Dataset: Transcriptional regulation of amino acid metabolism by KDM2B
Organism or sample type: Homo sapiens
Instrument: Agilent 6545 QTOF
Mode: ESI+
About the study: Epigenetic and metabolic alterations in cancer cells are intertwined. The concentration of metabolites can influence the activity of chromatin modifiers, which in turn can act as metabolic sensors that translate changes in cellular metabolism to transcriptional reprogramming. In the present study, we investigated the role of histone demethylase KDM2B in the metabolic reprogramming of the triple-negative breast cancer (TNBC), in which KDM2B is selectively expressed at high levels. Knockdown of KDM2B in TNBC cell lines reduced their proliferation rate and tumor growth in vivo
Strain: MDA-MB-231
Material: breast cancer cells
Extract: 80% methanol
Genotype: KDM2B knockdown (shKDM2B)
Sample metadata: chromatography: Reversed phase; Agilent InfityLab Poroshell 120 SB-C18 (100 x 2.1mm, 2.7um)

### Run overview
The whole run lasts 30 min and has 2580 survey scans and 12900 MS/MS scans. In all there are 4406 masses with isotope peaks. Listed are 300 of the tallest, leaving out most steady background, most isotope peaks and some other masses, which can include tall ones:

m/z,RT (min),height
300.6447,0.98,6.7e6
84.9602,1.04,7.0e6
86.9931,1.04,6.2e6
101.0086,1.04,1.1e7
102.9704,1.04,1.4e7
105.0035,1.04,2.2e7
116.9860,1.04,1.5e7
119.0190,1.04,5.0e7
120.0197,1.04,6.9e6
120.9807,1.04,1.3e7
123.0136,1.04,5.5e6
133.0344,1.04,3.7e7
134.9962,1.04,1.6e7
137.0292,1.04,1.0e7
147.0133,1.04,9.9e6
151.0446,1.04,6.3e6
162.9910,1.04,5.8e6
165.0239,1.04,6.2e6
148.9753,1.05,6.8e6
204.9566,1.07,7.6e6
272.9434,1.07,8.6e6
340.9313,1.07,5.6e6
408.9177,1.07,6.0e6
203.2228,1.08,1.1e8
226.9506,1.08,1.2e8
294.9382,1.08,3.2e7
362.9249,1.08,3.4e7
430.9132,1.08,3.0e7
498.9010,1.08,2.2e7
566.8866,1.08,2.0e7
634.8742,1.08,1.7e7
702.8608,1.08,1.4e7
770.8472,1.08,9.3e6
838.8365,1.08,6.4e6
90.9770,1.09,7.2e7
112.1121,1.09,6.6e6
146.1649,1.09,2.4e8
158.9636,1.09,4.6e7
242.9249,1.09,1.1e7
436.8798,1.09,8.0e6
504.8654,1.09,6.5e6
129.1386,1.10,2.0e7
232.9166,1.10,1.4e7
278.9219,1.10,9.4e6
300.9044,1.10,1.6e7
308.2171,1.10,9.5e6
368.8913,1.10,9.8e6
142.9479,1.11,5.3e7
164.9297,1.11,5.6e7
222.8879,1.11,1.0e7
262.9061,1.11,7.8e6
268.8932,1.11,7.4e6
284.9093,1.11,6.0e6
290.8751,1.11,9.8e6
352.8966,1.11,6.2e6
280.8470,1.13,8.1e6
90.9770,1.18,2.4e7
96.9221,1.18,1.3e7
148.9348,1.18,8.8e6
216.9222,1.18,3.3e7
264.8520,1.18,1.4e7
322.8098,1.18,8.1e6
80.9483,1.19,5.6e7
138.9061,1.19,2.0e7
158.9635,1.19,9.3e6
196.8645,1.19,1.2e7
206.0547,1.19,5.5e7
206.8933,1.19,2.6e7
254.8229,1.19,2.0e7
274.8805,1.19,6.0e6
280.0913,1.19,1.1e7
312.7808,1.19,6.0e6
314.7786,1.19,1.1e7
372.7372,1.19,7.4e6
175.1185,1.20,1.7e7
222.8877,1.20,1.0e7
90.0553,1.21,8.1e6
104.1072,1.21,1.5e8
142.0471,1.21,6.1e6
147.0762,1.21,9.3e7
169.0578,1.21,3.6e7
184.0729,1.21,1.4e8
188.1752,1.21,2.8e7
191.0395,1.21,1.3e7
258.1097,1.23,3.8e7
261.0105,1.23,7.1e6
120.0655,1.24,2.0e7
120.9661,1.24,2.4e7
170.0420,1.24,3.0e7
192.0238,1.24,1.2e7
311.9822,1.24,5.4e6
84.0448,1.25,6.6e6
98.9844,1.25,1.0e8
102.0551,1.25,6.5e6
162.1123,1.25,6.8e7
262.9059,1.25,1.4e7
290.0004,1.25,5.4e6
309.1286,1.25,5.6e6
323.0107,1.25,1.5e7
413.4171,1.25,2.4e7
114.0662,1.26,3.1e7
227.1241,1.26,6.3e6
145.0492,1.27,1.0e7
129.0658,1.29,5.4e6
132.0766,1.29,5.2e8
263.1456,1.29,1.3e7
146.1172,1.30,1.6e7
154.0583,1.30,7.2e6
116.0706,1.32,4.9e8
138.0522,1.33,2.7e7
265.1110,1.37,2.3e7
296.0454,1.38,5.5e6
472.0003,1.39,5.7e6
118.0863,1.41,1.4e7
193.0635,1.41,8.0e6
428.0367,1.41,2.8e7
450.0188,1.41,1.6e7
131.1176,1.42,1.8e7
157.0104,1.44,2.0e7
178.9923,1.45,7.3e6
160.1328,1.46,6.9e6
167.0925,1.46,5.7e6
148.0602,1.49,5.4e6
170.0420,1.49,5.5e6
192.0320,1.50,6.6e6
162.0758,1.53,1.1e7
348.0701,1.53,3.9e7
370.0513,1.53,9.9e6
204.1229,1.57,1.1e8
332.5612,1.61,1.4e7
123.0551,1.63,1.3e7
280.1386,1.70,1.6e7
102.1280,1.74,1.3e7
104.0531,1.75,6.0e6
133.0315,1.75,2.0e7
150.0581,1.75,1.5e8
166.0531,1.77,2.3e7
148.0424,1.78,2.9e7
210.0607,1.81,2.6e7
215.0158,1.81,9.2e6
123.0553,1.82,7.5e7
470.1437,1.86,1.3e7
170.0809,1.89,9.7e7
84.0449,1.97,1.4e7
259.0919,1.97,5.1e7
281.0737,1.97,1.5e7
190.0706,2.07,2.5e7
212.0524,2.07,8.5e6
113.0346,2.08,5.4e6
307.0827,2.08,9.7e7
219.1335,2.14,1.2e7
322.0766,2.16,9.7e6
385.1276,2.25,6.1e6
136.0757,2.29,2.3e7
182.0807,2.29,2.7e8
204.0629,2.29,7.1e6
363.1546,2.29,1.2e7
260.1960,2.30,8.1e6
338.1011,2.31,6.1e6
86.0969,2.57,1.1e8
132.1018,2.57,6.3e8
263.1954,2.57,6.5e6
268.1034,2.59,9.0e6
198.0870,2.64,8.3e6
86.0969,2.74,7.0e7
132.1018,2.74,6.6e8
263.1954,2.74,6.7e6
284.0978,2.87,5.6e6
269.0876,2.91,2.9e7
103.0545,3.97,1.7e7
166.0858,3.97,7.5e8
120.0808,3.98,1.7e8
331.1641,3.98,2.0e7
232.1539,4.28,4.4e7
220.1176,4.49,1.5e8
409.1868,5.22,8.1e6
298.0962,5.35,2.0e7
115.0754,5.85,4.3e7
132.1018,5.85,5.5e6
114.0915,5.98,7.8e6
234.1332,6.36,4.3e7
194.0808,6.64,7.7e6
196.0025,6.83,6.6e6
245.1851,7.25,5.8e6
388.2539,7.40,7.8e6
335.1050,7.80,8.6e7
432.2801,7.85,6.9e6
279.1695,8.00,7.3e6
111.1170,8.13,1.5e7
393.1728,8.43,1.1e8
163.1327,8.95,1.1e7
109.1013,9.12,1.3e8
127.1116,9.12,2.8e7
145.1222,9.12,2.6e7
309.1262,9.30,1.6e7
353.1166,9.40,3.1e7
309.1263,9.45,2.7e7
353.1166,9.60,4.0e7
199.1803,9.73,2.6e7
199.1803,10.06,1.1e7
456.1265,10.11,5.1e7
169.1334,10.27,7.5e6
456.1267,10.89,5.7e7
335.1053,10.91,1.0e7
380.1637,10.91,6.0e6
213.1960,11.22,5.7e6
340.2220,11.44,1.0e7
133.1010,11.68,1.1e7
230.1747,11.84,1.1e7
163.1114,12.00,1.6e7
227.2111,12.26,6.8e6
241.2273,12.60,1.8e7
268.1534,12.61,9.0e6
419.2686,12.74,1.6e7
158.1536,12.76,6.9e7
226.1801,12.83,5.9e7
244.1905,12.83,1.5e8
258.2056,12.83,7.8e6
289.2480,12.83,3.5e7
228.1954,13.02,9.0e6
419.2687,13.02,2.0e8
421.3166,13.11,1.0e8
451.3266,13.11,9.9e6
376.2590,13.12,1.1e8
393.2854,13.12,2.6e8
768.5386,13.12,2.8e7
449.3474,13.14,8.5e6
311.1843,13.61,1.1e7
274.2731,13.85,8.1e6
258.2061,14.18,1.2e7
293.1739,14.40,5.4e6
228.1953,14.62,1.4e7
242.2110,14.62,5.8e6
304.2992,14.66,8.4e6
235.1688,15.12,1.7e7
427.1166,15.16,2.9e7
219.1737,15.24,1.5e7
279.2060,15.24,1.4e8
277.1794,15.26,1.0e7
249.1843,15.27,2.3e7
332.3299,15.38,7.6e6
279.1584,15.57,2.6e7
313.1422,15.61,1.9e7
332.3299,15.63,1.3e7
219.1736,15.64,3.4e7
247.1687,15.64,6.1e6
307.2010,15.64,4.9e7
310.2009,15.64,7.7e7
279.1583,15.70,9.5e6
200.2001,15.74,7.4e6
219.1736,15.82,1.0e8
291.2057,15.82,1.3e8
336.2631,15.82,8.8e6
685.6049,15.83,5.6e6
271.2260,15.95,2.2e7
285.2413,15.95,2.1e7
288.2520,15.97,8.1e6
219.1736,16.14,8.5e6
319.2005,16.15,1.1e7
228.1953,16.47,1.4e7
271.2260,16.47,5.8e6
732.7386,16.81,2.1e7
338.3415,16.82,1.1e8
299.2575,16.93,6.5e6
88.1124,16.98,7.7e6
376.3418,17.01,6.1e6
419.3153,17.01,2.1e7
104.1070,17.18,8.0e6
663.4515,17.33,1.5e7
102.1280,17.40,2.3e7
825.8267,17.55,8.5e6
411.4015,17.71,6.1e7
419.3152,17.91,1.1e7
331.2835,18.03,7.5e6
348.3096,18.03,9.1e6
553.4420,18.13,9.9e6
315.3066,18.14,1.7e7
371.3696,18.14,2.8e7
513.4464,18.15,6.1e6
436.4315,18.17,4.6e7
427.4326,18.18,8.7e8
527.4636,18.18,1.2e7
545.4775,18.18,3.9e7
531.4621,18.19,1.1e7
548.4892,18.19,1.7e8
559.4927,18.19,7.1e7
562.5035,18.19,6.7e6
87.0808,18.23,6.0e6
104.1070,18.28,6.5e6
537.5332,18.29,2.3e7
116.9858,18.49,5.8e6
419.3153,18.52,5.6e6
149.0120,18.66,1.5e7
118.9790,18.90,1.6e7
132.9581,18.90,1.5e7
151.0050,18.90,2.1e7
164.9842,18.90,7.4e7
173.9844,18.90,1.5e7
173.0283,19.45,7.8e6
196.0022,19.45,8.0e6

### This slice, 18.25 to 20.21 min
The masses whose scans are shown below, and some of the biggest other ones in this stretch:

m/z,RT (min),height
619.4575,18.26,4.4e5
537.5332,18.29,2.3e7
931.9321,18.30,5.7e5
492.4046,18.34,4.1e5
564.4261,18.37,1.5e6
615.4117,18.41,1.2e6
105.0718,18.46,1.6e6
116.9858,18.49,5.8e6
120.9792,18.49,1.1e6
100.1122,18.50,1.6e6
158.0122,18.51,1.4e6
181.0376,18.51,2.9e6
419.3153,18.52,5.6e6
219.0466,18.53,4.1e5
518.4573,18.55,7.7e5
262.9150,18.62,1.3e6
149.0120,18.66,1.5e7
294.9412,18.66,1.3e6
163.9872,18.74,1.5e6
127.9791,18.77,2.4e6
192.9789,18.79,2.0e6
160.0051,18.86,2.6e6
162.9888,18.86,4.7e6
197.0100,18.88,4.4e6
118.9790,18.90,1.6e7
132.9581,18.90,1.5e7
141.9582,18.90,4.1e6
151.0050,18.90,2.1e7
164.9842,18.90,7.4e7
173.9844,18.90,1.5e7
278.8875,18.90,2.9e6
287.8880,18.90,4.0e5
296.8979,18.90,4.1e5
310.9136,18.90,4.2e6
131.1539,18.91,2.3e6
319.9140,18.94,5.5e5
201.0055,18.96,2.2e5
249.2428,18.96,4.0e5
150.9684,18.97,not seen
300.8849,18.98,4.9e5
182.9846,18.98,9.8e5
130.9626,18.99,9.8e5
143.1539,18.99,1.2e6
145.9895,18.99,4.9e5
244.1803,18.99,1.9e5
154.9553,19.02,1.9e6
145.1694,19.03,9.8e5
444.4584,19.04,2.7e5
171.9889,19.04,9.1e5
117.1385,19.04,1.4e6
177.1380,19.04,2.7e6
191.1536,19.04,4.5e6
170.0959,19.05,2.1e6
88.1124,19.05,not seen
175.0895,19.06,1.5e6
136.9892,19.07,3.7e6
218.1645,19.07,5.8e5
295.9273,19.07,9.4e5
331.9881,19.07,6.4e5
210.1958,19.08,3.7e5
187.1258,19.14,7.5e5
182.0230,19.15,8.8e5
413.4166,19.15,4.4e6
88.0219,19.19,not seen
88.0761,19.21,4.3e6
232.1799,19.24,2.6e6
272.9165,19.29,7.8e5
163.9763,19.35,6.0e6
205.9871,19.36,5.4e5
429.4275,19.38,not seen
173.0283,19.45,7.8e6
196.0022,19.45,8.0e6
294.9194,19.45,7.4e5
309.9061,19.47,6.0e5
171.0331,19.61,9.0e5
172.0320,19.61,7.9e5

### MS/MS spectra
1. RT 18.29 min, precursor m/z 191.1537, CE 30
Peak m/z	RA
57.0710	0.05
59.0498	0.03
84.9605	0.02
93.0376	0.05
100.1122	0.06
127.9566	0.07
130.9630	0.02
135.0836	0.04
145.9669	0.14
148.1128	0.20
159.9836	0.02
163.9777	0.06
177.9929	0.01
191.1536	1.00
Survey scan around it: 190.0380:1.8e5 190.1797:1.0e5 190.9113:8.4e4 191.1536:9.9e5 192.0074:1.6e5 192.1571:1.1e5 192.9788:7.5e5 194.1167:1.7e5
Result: By mass alone: 148.1128 C10H14N+, 100.1122 C6H14N+.

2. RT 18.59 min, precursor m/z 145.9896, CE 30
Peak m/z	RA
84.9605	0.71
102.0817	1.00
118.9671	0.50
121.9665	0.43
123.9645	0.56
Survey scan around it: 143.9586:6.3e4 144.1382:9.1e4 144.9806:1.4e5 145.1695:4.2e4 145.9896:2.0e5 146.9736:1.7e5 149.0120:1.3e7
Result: Reads as inorganic or metal-containing ion.

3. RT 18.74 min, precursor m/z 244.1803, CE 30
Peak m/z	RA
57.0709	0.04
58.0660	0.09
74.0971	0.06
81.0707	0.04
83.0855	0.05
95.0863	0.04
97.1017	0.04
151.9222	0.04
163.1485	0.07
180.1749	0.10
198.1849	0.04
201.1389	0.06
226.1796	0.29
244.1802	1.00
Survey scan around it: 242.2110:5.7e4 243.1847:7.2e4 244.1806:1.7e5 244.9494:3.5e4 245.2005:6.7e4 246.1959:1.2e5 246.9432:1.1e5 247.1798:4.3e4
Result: By mass alone: 163.1485 C12H19+, 97.1017 C7H13+, 95.0863 C7H11+, 83.0855 C6H11+, 81.0707 C6H9+, 74.0971 C4H12N+.

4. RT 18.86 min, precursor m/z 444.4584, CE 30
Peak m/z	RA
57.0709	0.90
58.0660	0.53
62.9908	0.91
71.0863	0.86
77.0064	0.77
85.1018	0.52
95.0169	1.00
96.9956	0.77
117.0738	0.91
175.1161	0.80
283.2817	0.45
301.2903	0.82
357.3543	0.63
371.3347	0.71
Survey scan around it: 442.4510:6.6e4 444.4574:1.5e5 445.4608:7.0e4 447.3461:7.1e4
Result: By mass alone: 85.1018 C6H13+, 71.0863 C5H11+.

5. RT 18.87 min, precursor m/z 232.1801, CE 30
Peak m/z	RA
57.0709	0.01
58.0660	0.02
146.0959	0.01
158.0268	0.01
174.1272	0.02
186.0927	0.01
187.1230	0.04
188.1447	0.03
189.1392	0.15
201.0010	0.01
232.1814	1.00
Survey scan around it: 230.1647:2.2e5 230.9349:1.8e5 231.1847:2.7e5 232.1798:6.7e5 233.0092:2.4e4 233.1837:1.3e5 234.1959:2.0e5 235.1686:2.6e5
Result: Ion formula probably C14H22N3+. A better scan would help confirm this.
Fragment ions:
  57.0709 C4H9+
  58.0660 C3H8N+
  187.1230 C12H15N2+
  188.1447 C13H18N+
  189.1392 C12H17N2+
  232.1814 C14H22N3+ precursor

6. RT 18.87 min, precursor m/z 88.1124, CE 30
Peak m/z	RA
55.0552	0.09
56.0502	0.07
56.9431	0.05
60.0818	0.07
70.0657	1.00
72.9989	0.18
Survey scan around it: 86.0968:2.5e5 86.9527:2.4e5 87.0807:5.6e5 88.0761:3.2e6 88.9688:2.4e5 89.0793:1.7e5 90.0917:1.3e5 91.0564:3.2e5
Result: Unassigned.

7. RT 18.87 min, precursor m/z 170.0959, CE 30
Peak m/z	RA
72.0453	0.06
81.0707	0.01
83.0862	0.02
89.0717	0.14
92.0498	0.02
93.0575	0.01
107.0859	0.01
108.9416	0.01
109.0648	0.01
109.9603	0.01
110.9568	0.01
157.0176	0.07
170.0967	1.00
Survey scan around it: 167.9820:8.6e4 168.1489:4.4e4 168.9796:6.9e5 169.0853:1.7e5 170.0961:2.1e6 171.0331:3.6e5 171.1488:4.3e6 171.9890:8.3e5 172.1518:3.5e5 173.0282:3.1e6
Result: Ion formula C12H12N+; adduct and structure open.

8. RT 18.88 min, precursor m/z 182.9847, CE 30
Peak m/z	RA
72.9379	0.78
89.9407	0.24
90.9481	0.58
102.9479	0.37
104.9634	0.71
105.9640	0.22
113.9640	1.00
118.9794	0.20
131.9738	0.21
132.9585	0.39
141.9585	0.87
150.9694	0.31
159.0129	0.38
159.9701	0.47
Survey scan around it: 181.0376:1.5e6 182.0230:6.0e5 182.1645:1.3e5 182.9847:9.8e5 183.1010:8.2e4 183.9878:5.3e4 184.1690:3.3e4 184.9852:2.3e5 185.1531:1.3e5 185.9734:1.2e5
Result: Reads as inorganic or metal-containing ion.

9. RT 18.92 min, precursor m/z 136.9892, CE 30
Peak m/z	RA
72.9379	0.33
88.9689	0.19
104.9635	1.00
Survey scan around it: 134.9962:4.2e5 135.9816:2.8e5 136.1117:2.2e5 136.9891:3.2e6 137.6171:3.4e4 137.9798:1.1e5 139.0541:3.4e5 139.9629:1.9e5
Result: Reads as inorganic or metal-containing ion.

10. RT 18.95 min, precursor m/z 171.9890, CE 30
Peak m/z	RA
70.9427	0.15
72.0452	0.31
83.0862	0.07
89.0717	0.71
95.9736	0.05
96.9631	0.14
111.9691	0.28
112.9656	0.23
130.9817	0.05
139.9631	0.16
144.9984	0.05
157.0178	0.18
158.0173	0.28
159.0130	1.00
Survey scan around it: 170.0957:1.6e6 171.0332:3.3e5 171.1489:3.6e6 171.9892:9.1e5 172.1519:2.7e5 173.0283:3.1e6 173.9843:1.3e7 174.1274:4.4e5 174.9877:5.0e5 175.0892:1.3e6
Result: Precursor loses CH4O to 139.9631, C2H4O2 to 111.9691.

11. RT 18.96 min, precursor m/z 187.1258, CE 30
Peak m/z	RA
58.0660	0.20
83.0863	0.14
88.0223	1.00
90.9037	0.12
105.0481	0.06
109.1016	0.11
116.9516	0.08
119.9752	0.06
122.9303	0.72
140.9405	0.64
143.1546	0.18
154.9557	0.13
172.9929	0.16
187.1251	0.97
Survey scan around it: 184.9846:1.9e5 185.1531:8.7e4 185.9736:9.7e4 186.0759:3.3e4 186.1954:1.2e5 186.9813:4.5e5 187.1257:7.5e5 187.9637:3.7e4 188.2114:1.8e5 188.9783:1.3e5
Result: By mass alone: 109.1016 C8H13+, 83.0863 C6H11+.

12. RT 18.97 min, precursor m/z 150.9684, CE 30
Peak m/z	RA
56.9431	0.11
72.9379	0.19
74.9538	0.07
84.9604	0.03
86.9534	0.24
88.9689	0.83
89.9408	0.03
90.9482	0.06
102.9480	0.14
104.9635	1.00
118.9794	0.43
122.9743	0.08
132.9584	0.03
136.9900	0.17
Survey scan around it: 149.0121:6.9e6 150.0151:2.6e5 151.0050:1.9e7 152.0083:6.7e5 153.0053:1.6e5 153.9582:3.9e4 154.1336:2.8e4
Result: Reads as inorganic or metal-containing ion.

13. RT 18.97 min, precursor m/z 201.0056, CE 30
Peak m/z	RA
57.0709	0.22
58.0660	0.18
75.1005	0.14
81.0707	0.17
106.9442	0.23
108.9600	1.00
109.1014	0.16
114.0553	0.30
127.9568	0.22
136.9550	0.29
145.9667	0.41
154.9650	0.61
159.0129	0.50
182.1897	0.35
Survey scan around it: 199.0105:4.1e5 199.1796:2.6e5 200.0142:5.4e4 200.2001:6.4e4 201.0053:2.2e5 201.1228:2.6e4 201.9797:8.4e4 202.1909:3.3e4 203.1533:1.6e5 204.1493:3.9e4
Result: Reads as metal adduct ion.

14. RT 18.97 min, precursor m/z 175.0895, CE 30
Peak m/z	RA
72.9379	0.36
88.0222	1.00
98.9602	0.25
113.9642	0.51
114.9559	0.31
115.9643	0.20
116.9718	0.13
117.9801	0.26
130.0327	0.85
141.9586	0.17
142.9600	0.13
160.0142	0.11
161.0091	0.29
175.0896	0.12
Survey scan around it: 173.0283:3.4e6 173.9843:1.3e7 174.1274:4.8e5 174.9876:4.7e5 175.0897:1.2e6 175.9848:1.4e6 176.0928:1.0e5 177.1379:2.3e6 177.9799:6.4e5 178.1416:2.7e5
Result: [M+H]+ of C7H14N2OS; a weak lead is N,N-dimethylmorpholine-4-carbothioamide, CN(C)C(=S)N1CCOCC1 or something close to it. Some main peaks are unassigned, so the spectrum may be mixed.

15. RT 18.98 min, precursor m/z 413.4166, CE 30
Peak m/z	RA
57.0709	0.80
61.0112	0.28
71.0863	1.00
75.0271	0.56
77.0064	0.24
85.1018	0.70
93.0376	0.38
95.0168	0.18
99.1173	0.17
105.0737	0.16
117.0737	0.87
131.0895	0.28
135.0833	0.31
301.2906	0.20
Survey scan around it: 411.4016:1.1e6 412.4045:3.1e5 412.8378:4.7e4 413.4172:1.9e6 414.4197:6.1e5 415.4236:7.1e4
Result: By mass alone: 99.1173 C7H15+, 85.1018 C6H13+, 71.0863 C5H11+.

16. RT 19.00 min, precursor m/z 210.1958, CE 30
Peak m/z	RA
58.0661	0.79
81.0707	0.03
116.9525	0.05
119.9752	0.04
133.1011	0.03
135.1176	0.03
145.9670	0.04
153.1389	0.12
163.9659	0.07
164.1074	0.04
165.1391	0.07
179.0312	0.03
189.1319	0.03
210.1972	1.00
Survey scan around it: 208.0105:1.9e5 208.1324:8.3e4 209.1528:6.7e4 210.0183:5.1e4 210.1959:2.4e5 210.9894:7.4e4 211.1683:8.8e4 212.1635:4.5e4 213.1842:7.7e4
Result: Ion formula probably C12H24N3+.
Fragment ions:
  58.0661 C3H8N+
  153.1389 C9H17N2+
  165.1391 C10H17N2+
  210.1972 C12H24N3+ precursor

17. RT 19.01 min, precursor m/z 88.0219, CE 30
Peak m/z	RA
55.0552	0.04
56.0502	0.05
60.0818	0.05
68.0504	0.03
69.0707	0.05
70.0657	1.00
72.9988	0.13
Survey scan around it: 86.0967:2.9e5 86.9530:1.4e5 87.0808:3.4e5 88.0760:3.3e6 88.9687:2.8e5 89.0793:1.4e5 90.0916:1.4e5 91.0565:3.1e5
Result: By mass alone: 56.0502 C3H6N+.

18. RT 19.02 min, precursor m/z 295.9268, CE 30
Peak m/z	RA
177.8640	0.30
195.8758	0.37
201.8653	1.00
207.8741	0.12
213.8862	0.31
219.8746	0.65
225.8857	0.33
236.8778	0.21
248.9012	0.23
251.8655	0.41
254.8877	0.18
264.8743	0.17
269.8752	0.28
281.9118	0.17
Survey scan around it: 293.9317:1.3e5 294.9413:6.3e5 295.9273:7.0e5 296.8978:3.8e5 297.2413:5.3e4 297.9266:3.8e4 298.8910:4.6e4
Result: Reads as inorganic or metal-containing ion.

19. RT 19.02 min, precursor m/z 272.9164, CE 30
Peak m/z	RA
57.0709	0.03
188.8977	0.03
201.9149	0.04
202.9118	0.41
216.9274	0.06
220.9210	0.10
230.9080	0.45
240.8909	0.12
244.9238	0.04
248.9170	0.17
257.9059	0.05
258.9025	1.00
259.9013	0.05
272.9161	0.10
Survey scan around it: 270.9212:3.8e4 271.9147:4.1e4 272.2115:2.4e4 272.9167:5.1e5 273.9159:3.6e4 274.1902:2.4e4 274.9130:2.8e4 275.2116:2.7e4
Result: Reads as inorganic or metal-containing ion.

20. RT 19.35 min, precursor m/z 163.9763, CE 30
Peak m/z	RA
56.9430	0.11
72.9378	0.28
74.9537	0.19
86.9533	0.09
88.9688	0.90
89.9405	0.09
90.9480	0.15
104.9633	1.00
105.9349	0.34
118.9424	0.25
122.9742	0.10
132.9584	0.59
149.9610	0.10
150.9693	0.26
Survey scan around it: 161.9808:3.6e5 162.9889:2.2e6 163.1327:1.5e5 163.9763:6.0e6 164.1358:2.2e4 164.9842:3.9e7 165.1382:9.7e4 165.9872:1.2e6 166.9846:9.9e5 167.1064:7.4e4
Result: Reads as inorganic or metal-containing ion.

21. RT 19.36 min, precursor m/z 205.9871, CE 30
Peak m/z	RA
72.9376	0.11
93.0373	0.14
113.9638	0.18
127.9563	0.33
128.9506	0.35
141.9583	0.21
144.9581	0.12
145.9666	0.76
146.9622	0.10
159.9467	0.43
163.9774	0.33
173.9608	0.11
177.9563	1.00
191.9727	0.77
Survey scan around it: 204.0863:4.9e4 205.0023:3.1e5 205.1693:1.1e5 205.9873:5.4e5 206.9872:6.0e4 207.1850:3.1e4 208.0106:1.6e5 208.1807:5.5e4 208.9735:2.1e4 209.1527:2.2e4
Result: Reads as inorganic or metal-containing ion.

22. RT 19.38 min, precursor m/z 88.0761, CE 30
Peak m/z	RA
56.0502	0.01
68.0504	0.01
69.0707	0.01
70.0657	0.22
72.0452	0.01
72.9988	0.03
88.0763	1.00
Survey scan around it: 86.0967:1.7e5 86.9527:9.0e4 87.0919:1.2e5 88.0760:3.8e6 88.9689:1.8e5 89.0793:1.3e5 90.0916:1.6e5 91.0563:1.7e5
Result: Ion formula C4H10NO+; adduct and structure open.
Candidates, with the chance of each:
  0.28 Diethanolamine, OCCNCCO as [M+H-H2O]+
  0.05 1,2-dimethylaziridin-2-ol, CN1CC1(C)O as [M+H]+
  0.04 2-(1-Aziridinyl)ethanol, OCCN1CC1 as [M+H]+
  0.63 other
Fragment ions:
  56.0502 C3H6N+
  70.0657 C4H8N+
  88.0763 C4H10NO+ precursor

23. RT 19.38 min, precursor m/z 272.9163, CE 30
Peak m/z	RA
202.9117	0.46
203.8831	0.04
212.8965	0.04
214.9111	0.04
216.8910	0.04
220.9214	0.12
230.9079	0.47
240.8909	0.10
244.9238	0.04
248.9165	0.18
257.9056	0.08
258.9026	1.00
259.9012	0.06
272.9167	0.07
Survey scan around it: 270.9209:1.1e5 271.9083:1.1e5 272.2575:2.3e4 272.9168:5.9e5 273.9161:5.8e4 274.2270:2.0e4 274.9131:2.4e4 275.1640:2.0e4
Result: Reads as inorganic or metal-containing ion.

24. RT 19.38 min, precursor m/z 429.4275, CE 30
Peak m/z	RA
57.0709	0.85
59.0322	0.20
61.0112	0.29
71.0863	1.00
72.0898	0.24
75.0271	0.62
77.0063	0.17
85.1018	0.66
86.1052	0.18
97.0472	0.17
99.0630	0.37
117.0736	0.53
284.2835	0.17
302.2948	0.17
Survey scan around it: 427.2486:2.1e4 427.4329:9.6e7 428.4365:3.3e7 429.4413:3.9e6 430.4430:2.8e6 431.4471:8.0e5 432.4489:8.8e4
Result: By mass alone: 85.1018 C6H13+, 71.0863 C5H11+.

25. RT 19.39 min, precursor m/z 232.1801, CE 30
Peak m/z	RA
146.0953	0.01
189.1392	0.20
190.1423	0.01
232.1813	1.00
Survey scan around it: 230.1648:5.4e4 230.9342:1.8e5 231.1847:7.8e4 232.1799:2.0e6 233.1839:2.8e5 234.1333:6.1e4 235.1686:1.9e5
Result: Ion formula probably C14H22N3+.
Fragment ions:
  189.1392 C12H17N2+
  232.1813 C14H22N3+ precursor

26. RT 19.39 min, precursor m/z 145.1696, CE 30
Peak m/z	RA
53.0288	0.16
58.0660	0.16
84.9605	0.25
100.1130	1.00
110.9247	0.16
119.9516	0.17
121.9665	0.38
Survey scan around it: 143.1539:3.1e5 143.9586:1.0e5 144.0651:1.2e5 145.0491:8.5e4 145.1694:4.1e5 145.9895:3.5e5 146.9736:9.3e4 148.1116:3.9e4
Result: Ion C8H21N2+, likely [M+H]+ of C8H20N2; structure open. Likely class: Organonitrogen compounds.
Fragment ions:
  58.0660 C3H8N+
  100.1130 C6H14N+

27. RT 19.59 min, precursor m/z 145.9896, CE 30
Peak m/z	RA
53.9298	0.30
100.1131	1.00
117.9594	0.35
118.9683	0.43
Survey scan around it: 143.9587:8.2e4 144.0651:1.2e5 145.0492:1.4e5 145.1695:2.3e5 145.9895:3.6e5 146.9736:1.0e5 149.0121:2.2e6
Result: Reads as inorganic or metal-containing ion.

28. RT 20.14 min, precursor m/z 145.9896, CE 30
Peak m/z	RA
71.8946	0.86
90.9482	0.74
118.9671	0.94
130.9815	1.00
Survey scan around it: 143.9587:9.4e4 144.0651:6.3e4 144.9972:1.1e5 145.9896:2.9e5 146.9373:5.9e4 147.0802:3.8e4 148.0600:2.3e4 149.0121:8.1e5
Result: Reads as inorganic or metal-containing ion.

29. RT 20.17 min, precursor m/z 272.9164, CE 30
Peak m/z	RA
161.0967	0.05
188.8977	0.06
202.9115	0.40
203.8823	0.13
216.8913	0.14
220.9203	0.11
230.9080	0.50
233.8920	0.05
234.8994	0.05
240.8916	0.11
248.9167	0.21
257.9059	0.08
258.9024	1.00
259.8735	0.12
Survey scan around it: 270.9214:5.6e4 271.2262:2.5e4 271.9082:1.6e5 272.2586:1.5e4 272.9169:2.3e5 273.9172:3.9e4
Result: Reads as inorganic or metal-containing ion.

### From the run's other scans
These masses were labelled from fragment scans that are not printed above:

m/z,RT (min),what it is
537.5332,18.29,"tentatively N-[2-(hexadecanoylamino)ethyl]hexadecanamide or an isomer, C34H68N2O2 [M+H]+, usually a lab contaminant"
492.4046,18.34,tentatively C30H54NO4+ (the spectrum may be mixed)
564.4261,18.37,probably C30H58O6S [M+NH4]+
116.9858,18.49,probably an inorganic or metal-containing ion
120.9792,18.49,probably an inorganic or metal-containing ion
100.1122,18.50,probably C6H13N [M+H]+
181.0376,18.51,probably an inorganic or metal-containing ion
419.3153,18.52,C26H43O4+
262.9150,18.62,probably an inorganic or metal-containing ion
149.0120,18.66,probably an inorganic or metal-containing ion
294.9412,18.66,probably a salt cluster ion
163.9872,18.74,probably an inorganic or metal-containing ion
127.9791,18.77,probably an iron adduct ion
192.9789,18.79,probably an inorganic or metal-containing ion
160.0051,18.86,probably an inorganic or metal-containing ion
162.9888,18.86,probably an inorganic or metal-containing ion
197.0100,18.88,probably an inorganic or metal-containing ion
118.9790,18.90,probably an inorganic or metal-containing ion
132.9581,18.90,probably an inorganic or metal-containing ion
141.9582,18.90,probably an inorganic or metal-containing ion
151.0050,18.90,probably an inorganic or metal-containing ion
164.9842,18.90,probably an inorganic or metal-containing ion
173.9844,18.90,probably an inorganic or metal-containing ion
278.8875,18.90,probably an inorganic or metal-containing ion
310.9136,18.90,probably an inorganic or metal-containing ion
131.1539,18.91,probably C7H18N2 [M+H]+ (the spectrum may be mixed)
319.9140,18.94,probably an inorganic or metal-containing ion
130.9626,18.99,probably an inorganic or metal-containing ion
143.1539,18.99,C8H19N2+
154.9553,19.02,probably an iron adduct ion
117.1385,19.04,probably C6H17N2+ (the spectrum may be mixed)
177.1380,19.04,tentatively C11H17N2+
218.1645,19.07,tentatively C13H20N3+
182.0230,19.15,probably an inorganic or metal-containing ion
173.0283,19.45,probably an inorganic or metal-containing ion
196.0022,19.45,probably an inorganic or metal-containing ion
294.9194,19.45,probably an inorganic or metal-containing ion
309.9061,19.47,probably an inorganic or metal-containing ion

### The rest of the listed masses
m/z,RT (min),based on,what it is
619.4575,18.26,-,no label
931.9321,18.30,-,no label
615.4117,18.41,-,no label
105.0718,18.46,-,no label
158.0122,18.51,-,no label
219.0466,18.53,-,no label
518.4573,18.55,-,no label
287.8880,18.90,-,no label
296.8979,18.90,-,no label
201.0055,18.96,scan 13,probably a metal adduct ion
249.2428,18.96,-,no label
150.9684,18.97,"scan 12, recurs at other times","probably an inorganic or metal-containing ion (not in the survey scan, so doubtful) (perhaps background, or a peak's tail)"
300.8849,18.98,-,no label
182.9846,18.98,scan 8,probably an inorganic or metal-containing ion
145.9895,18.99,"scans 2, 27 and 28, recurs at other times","probably an inorganic or metal-containing ion (perhaps background, or a peak's tail)"
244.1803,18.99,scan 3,no label
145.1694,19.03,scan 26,probably C8H20N2 [M+H]+
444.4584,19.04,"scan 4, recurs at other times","no label (perhaps background, or a peak's tail)"
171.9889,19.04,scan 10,no label
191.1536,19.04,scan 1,no label
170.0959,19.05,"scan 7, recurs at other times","probably C12H12N+ (perhaps background, or a peak's tail)"
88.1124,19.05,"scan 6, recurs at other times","no label (perhaps background, or a peak's tail)"
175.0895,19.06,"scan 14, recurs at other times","tentatively N,N-dimethylmorpholine-4-carbothioamide or an isomer, C7H14N2OS [M+H]+ (the spectrum may be mixed) (perhaps background, or a peak's tail)"
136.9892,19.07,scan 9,probably an inorganic or metal-containing ion
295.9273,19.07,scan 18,probably an inorganic or metal-containing ion
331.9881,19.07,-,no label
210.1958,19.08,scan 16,tentatively C12H24N3+
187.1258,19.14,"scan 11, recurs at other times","no label (perhaps background, or a peak's tail)"
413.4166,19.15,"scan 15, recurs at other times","no label (perhaps background, or a peak's tail)"
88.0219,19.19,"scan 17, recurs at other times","no label (perhaps background, or a peak's tail)"
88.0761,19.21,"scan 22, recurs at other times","C4H10NO+ (perhaps background, or a peak's tail)"
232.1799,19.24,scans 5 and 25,tentatively C14H22N3+
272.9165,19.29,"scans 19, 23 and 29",probably an inorganic or metal-containing ion
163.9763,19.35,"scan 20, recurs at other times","probably an inorganic or metal-containing ion (perhaps background, or a peak's tail)"
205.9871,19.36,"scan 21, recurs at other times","probably an inorganic or metal-containing ion (perhaps background, or a peak's tail)"
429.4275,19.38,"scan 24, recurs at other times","no label (perhaps background, or a peak's tail)"
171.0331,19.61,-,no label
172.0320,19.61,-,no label